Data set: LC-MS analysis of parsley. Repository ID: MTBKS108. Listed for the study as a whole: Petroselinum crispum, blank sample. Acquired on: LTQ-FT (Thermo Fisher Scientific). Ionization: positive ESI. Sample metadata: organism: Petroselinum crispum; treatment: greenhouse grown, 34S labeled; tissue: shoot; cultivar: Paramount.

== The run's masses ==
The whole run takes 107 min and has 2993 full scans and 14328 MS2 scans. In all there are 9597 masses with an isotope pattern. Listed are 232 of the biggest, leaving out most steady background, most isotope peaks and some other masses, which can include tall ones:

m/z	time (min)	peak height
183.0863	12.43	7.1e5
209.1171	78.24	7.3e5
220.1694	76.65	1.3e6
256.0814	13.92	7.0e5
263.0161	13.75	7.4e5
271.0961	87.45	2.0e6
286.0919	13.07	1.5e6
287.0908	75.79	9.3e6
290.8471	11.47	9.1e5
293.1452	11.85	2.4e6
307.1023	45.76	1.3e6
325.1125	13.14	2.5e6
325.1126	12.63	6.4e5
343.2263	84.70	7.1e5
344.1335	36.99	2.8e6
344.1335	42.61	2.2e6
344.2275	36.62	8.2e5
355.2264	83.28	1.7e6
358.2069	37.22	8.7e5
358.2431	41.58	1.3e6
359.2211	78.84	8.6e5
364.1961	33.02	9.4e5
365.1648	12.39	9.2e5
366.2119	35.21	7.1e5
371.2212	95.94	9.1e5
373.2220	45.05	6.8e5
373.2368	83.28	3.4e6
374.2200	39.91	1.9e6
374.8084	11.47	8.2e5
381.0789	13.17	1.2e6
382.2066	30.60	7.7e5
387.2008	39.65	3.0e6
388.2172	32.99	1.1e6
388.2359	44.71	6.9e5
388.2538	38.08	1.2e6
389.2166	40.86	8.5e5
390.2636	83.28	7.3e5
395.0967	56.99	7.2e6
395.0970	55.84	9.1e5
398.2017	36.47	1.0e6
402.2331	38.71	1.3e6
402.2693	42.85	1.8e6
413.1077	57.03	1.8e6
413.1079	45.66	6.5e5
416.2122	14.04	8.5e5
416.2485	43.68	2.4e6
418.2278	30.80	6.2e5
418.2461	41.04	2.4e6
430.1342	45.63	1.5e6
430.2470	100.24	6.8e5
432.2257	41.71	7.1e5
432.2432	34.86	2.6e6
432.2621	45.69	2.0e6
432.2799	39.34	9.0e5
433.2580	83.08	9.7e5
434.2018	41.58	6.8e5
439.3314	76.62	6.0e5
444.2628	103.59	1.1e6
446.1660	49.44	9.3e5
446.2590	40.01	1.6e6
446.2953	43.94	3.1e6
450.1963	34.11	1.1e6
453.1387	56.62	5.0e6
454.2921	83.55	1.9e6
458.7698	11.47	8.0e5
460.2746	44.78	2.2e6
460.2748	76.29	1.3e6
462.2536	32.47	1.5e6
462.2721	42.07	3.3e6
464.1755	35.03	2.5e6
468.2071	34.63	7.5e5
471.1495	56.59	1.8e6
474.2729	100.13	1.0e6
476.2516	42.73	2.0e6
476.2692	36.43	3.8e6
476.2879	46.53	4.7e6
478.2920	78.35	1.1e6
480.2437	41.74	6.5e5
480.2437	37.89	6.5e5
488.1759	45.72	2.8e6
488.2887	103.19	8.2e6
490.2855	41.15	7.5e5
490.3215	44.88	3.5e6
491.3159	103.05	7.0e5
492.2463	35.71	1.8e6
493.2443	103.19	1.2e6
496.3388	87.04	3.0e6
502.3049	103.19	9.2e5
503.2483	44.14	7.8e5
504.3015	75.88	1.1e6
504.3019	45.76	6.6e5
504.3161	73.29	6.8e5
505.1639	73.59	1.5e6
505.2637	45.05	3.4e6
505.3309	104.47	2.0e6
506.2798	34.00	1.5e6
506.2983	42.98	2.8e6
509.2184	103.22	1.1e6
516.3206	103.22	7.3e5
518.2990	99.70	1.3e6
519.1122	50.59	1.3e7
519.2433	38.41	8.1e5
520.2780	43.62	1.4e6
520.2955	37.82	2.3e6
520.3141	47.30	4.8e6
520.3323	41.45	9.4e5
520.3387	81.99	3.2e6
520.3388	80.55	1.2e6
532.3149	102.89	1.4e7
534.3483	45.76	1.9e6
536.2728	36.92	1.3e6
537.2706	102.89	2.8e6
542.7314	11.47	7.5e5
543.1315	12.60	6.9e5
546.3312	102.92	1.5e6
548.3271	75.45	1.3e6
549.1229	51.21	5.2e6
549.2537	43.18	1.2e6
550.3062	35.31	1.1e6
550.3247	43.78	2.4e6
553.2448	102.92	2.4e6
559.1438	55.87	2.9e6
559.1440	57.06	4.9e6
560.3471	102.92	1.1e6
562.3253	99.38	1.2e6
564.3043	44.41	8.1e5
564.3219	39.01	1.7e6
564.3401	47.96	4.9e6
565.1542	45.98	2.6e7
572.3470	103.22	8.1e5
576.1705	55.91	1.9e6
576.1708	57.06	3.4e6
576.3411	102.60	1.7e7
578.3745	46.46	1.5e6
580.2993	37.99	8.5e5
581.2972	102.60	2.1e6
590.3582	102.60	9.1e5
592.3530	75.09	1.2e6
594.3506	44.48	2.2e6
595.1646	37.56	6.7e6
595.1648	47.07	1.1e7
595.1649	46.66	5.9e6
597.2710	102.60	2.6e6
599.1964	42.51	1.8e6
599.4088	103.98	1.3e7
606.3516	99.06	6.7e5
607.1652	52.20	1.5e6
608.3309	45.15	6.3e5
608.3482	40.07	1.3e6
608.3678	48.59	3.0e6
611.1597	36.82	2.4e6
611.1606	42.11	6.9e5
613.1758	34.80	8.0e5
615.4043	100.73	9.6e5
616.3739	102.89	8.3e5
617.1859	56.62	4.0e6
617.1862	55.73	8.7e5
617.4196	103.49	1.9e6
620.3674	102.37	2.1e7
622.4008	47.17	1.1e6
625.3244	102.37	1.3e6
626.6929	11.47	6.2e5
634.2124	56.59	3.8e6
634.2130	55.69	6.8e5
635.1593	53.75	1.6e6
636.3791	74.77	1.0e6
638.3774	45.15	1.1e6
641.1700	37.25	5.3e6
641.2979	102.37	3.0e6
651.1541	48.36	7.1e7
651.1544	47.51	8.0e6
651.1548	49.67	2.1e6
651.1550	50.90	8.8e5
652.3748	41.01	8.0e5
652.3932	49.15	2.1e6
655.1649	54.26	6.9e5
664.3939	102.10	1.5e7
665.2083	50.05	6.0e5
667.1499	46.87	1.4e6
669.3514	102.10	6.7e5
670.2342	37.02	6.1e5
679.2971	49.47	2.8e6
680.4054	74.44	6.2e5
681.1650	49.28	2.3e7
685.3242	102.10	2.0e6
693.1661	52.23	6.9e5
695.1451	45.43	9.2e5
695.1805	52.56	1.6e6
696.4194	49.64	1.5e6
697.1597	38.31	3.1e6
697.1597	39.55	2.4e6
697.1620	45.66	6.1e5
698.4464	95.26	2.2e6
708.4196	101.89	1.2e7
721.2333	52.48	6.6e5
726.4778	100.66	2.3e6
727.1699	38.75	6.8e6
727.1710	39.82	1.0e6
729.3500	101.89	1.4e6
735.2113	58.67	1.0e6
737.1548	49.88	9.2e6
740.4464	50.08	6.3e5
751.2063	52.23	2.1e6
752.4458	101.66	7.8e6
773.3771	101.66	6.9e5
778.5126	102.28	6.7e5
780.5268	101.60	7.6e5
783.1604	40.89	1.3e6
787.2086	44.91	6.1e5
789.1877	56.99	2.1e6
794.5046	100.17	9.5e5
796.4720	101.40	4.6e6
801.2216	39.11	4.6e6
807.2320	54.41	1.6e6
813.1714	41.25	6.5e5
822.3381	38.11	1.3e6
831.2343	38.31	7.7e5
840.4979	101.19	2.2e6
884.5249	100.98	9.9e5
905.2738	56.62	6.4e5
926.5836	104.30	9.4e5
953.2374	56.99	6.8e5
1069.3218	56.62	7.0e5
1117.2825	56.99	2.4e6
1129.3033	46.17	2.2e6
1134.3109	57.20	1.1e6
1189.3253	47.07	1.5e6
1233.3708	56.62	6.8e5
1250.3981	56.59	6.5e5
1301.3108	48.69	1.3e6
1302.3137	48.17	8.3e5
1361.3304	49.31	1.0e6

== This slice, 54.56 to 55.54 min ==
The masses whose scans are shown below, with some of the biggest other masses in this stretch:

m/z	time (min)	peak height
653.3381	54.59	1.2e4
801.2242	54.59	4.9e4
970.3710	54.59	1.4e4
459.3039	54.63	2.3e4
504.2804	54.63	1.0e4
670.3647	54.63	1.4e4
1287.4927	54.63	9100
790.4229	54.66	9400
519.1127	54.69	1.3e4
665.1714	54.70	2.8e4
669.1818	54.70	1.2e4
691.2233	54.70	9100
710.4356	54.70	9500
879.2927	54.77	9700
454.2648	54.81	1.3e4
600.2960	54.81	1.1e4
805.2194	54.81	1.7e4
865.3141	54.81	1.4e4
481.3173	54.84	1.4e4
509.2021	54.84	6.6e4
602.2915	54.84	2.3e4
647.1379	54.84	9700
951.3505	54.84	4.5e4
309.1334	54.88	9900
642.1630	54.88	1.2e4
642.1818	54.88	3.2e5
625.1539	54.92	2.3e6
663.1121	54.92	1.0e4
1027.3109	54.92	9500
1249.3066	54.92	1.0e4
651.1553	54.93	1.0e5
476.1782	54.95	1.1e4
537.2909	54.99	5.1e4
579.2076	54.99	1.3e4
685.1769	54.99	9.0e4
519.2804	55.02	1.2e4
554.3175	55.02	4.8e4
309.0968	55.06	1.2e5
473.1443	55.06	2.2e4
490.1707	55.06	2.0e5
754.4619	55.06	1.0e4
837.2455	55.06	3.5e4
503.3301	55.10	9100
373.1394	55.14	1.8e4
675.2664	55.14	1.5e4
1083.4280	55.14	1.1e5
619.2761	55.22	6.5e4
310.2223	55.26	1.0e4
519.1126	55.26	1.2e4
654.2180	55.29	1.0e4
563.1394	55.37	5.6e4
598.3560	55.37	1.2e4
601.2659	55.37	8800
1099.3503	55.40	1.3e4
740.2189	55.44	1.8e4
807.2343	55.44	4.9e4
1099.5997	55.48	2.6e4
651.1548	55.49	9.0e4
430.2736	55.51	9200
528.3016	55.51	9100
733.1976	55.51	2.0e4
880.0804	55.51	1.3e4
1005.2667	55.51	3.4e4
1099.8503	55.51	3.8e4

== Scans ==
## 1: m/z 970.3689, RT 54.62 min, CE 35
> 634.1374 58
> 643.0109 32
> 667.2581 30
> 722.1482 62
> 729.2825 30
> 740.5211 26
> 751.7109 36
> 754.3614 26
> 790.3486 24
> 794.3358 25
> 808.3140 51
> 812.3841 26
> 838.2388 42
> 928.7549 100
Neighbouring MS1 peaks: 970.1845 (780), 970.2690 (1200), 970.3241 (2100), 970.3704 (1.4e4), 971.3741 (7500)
Precursor loses C6H10O5 to 808.3140, C6H8O6 to 794.3358. No formula scored well. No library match.

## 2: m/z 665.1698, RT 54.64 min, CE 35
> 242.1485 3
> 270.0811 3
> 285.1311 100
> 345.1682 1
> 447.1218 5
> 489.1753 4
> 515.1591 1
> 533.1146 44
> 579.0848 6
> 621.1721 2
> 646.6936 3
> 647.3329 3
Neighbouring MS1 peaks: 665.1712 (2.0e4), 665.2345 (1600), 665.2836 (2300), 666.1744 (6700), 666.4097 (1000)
Candidate ion formulas, none certain: C41H27F2N2O3S+, score 0.24. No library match.

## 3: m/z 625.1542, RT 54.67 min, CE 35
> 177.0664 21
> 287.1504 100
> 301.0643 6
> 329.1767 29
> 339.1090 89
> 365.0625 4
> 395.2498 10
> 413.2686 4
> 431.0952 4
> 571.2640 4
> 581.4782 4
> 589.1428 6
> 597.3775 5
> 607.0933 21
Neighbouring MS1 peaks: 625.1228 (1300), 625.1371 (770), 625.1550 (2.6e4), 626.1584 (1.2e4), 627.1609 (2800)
Ion formula probably C31H29O14+. A better scan would help confirm this.

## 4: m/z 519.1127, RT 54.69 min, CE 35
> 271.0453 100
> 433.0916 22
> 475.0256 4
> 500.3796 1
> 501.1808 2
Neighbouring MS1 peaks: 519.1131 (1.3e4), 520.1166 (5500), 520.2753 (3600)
Candidate ion formulas, none certain: C24H23O13+, score 0.86. Top candidate: [M+H]+ of C24H22O13. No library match.

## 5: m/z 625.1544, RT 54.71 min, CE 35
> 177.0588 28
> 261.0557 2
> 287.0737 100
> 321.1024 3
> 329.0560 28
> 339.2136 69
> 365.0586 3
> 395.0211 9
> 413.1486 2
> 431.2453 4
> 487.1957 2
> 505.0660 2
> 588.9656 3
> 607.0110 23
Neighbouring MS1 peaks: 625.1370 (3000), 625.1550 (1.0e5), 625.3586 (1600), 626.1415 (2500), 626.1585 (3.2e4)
Ion formula probably C31H29O14+. A better scan would help confirm this.

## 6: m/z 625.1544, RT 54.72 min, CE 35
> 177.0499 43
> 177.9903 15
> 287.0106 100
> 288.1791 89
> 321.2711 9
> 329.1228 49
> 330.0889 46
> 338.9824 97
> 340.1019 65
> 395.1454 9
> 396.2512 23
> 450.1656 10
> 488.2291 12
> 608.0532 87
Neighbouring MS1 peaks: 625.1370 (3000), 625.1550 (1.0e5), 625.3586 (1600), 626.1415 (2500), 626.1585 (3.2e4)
Ion formula probably C31H29O14+. A better scan would help confirm this. Some main peaks are unassigned, so the spectrum may be mixed.

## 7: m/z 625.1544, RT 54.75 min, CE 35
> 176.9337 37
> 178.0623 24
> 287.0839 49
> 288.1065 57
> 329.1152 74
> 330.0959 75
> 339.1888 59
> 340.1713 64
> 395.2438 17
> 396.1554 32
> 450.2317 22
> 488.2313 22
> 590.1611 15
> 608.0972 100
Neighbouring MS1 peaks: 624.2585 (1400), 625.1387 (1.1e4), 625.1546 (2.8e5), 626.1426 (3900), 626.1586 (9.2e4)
Ion formula probably C31H29O14+. A better scan would help confirm this.

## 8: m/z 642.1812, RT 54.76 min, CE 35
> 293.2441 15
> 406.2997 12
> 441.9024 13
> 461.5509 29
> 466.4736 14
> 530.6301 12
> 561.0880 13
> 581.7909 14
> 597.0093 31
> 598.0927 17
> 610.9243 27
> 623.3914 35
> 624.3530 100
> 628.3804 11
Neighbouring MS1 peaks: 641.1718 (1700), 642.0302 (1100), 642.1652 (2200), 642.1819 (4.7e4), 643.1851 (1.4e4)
Ion formula probably C31H32NO14+. This ion alone may not settle the call. Some main peaks are unassigned, so the spectrum may be mixed.

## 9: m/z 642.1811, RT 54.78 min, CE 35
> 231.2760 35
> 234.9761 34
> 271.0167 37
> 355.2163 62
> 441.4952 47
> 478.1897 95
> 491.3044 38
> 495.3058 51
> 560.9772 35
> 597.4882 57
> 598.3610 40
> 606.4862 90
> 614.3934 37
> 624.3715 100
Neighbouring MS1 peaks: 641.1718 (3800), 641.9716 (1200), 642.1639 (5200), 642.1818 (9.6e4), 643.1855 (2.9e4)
Ion formula probably C31H32NO14+. This ion alone may not settle the call. Some main peaks are unassigned, so the spectrum may be mixed.

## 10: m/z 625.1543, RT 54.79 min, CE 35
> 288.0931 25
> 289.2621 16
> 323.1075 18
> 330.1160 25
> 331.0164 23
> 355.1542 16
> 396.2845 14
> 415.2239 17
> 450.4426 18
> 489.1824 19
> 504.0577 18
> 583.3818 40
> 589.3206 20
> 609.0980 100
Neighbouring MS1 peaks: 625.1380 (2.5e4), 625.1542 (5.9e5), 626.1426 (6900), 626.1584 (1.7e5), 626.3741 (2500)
Ion formula probably C31H29O14+. A better scan would help confirm this. Some main peaks are unassigned, so the spectrum may be mixed.

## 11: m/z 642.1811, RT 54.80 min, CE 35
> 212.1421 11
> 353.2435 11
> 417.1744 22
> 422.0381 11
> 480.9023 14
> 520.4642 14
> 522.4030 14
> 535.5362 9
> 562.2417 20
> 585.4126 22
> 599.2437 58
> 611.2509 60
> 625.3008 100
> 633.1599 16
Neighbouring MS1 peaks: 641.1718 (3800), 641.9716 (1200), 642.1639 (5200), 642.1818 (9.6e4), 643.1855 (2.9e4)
Ion formula probably C31H32NO14+. This ion alone may not settle the call. Some main peaks are unassigned, so the spectrum may be mixed.

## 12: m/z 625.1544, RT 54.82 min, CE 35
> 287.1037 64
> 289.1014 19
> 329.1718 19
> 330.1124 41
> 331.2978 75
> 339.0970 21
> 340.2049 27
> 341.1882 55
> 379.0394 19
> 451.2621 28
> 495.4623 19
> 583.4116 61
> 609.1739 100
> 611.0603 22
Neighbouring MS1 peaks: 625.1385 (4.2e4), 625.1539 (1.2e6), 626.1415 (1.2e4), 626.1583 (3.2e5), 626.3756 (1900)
Ion formula probably C31H29O14+. A better scan would help confirm this. Some main peaks are unassigned, so the spectrum may be mixed.

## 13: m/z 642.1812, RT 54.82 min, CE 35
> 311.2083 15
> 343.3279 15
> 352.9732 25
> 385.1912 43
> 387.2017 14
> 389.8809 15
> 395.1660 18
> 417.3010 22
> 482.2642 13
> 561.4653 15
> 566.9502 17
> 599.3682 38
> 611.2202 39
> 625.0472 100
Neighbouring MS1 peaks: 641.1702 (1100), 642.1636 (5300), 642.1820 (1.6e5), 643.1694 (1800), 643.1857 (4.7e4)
Ion formula probably C31H32NO14+. This ion alone may not settle the call. Some main peaks are unassigned, so the spectrum may be mixed.

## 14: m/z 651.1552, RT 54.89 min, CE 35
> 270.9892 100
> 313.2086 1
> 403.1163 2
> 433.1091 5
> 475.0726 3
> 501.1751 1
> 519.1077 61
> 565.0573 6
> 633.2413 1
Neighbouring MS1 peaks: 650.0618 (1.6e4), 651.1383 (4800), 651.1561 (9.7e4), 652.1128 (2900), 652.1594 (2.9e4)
Ion formula C29H31O17+; adduct and structure open. A better scan would help confirm this.

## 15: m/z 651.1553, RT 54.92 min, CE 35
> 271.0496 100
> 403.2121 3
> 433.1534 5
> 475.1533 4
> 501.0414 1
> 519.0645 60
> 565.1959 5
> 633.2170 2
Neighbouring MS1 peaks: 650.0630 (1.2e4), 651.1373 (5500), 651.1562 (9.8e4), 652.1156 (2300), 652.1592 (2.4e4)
Ion formula C29H31O17+; adduct and structure open. A better scan would help confirm this. Some main peaks are unassigned, so the spectrum may be mixed.

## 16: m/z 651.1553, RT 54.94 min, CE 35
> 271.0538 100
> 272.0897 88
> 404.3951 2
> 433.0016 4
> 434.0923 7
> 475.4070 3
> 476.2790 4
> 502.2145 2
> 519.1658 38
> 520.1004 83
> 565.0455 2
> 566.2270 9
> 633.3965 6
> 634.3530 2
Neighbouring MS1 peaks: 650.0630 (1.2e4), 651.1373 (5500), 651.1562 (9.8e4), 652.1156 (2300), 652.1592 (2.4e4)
Ion formula C29H31O17+; adduct and structure open. A better scan would help confirm this. Confidence 0.98.
Peak assignments: 272.0897 C12H16O7+•; 520.1004 C27H20O11+•

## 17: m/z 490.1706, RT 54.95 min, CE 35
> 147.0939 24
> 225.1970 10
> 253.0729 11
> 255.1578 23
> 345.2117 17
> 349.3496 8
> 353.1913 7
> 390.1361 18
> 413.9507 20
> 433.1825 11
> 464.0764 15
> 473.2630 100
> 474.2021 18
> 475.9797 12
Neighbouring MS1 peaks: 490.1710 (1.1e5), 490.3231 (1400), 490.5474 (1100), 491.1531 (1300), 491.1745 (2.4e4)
Ion formula probably C24H28NO10+. A better scan would help confirm this. Some main peaks are unassigned, so the spectrum may be mixed.

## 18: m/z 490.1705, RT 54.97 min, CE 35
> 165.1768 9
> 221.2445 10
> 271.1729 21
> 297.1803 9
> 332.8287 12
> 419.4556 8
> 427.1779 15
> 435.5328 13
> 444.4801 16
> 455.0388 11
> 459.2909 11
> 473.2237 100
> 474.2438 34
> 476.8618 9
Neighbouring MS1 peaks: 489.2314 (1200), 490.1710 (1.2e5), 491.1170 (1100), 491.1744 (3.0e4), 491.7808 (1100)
Ion formula probably C24H28NO10+. A better scan would help confirm this. Some main peaks are unassigned, so the spectrum may be mixed.

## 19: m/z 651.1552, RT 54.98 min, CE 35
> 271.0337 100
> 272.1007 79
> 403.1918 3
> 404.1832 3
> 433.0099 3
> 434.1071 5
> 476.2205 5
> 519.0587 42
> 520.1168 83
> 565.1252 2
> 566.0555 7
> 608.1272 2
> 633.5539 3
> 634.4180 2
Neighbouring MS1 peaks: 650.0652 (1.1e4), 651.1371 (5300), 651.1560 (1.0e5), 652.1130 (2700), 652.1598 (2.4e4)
Ion formula C29H31O17+; adduct and structure open. A better scan would help confirm this. Some main peaks are unassigned, so the spectrum may be mixed.

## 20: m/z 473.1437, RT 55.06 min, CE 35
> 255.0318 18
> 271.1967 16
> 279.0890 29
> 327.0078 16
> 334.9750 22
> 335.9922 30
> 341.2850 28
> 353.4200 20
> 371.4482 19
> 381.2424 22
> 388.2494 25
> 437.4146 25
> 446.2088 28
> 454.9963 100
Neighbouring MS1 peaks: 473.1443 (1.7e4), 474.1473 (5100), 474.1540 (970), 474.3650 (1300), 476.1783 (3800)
Ion formula probably C24H25O10+. This ion alone may not settle the call. Some main peaks are unassigned, so the spectrum may be mixed.

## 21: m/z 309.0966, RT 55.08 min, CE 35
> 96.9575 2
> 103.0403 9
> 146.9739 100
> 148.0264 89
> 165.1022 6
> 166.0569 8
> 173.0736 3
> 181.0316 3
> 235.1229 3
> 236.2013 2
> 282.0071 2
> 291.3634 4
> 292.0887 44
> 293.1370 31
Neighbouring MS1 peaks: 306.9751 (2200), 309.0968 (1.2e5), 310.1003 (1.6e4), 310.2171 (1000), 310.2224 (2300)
Ion formula C15H17O7+; adduct and structure open. A better scan would help confirm this. Some main peaks are unassigned, so the spectrum may be mixed.

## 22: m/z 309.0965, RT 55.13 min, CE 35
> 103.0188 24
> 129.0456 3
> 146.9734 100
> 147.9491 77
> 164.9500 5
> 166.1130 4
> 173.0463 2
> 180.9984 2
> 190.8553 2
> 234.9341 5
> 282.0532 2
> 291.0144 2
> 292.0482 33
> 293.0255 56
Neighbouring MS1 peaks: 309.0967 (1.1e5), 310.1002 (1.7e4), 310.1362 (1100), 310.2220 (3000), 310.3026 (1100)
Ion formula C15H17O7+; adduct and structure open. A better scan would help confirm this. Some main peaks are unassigned, so the spectrum may be mixed.

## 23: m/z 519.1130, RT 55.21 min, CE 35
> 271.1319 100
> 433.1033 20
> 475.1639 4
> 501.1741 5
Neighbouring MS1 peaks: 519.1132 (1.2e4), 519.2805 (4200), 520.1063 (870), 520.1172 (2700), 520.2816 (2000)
[M+H]+ of C24H22O13; a weak lead is O=C(O)CC(=O)OCC1OC(Oc2cc(O)c3c(=O)cc(-c4ccc(O)cc4)oc3c2)C(O)C(O)C1O or something close to it. A better scan would help confirm this. Confidence 0.66.
Peak assignments: 271.1319 C17H19O3+

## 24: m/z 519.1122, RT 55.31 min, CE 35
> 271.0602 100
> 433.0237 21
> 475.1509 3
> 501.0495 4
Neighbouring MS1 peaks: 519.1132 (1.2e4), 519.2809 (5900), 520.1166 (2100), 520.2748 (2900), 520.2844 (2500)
[M+H]+ of C24H22O13; a weak lead is O=C(O)CC(=O)OCC1OC(Oc2cc(O)c3c(=O)cc(-c4ccc(O)cc4)oc3c2)C(O)C(O)C1O or something close to it. Confidence 0.70.
Peak assignments: 271.0602 C15H11O5+

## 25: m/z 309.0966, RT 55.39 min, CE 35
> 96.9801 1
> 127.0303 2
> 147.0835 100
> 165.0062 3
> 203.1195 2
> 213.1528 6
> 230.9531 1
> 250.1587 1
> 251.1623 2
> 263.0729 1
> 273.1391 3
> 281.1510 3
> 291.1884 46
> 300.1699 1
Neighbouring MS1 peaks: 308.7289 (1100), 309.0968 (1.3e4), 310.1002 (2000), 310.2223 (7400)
Ion formula C15H17O7+; adduct and structure open. A better scan would help confirm this. Some main peaks are unassigned, so the spectrum may be mixed.

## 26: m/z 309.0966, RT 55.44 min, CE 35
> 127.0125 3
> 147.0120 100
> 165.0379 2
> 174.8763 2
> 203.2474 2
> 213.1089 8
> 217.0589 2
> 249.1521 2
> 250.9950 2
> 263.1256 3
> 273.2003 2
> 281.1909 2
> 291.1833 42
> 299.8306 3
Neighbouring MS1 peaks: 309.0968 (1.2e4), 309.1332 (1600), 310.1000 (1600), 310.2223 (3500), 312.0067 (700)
Ion formula C15H17O7+; adduct and structure open. A better scan would help confirm this. Some main peaks are unassigned, so the spectrum may be mixed.

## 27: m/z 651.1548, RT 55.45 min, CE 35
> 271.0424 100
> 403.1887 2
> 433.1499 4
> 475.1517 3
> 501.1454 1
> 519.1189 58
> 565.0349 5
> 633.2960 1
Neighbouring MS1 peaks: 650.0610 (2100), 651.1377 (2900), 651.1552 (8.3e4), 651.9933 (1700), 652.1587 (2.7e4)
Ion formula C29H31O17+; adduct and structure open. A better scan would help confirm this.

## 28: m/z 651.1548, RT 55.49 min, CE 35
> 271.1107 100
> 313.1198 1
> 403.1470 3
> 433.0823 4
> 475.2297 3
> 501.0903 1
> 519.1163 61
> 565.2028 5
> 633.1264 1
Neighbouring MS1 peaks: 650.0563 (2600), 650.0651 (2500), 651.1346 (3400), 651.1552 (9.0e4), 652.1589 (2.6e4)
Ion formula C29H31O17+; adduct and structure open. A better scan would help confirm this. Confidence 0.98.
Peak assignments: 271.1107 C20H15O+

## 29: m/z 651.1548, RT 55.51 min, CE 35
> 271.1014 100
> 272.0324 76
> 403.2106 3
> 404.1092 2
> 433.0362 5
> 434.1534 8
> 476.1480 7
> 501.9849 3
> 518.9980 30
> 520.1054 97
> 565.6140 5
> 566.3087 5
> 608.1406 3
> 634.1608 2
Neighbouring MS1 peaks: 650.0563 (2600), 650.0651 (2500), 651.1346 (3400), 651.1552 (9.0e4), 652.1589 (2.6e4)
Ion formula C29H31O17+; adduct and structure open. A better scan would help confirm this. Confidence 0.98.
Peak assignments: 271.1014 C9H19O9+; 272.0324 C14H8O6+•; 520.1054 C20H24O16+•

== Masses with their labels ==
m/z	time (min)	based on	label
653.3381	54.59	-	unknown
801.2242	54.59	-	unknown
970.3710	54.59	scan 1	unknown
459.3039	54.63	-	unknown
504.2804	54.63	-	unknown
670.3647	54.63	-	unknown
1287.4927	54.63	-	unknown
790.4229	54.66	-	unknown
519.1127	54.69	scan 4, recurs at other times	unknown (perhaps background, or a peak's tail)
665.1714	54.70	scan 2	unknown
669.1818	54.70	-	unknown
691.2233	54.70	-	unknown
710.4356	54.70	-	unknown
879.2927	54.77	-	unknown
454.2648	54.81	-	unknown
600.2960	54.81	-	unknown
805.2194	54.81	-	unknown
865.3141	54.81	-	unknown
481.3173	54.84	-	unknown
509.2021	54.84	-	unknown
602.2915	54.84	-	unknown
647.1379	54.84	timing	probably [M+Na]+ of the molecule that gives 625.1539 (tentatively C31H28O14)
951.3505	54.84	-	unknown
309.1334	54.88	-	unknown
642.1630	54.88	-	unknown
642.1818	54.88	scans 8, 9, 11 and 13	tentatively C31H32NO14+ (the spectrum may be mixed), which with 1249.3066 fits [M+NH4]+ of C31H28O14
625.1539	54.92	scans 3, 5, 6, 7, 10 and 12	tentatively C31H29O14+, which with 647.1379 and 663.1121 fits [M+H]+ of C31H28O14
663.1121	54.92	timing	probably [M+K]+ of the molecule that gives 625.1539 (tentatively C31H28O14)
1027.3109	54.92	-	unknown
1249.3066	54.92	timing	probably [2M+H]+ of the molecule that gives 642.1818 (tentatively C31H28O14)
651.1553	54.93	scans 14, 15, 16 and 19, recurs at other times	probably C29H31O17+ (perhaps background, or a peak's tail)
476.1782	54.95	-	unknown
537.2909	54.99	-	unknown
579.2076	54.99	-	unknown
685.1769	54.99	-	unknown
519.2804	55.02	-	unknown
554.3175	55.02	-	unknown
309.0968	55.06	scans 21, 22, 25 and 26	probably C15H17O7+ (the spectrum may be mixed)
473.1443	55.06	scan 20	tentatively C24H25O10+ (the spectrum may be mixed)
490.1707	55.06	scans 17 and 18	tentatively C24H28NO10+ (the spectrum may be mixed)
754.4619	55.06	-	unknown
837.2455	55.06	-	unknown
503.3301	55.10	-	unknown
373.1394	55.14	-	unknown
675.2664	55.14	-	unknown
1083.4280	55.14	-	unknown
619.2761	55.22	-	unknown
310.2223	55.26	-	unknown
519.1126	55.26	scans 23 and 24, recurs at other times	tentatively O=C(O)CC(=O)OCC1OC(Oc2cc(O)c3c(=O)cc(-c4ccc(O)cc4)oc3c2)C(O)C(O)C1O or an isomer, C24H22O13 [M+H]+ (perhaps background, or a peak's tail)
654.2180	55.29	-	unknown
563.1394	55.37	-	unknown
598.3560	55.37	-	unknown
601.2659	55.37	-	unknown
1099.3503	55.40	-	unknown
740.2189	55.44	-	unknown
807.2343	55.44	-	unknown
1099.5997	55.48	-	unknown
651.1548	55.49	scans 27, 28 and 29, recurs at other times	probably C29H31O17+ (perhaps background, or a peak's tail)
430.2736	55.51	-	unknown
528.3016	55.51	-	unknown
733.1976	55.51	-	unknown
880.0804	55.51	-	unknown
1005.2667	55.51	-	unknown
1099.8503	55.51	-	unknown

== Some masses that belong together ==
- At 54.88 min, 2 masses probably come from one molecule, C31H28O14: 642.1818 [M+NH4]+ and 1249.3066 [2M+H]+.
- At 54.92 min, 3 masses probably come from one molecule, C31H28O14: 625.1539 [M+H]+, 647.1379 [M+Na]+ and 663.1121 [M+K]+.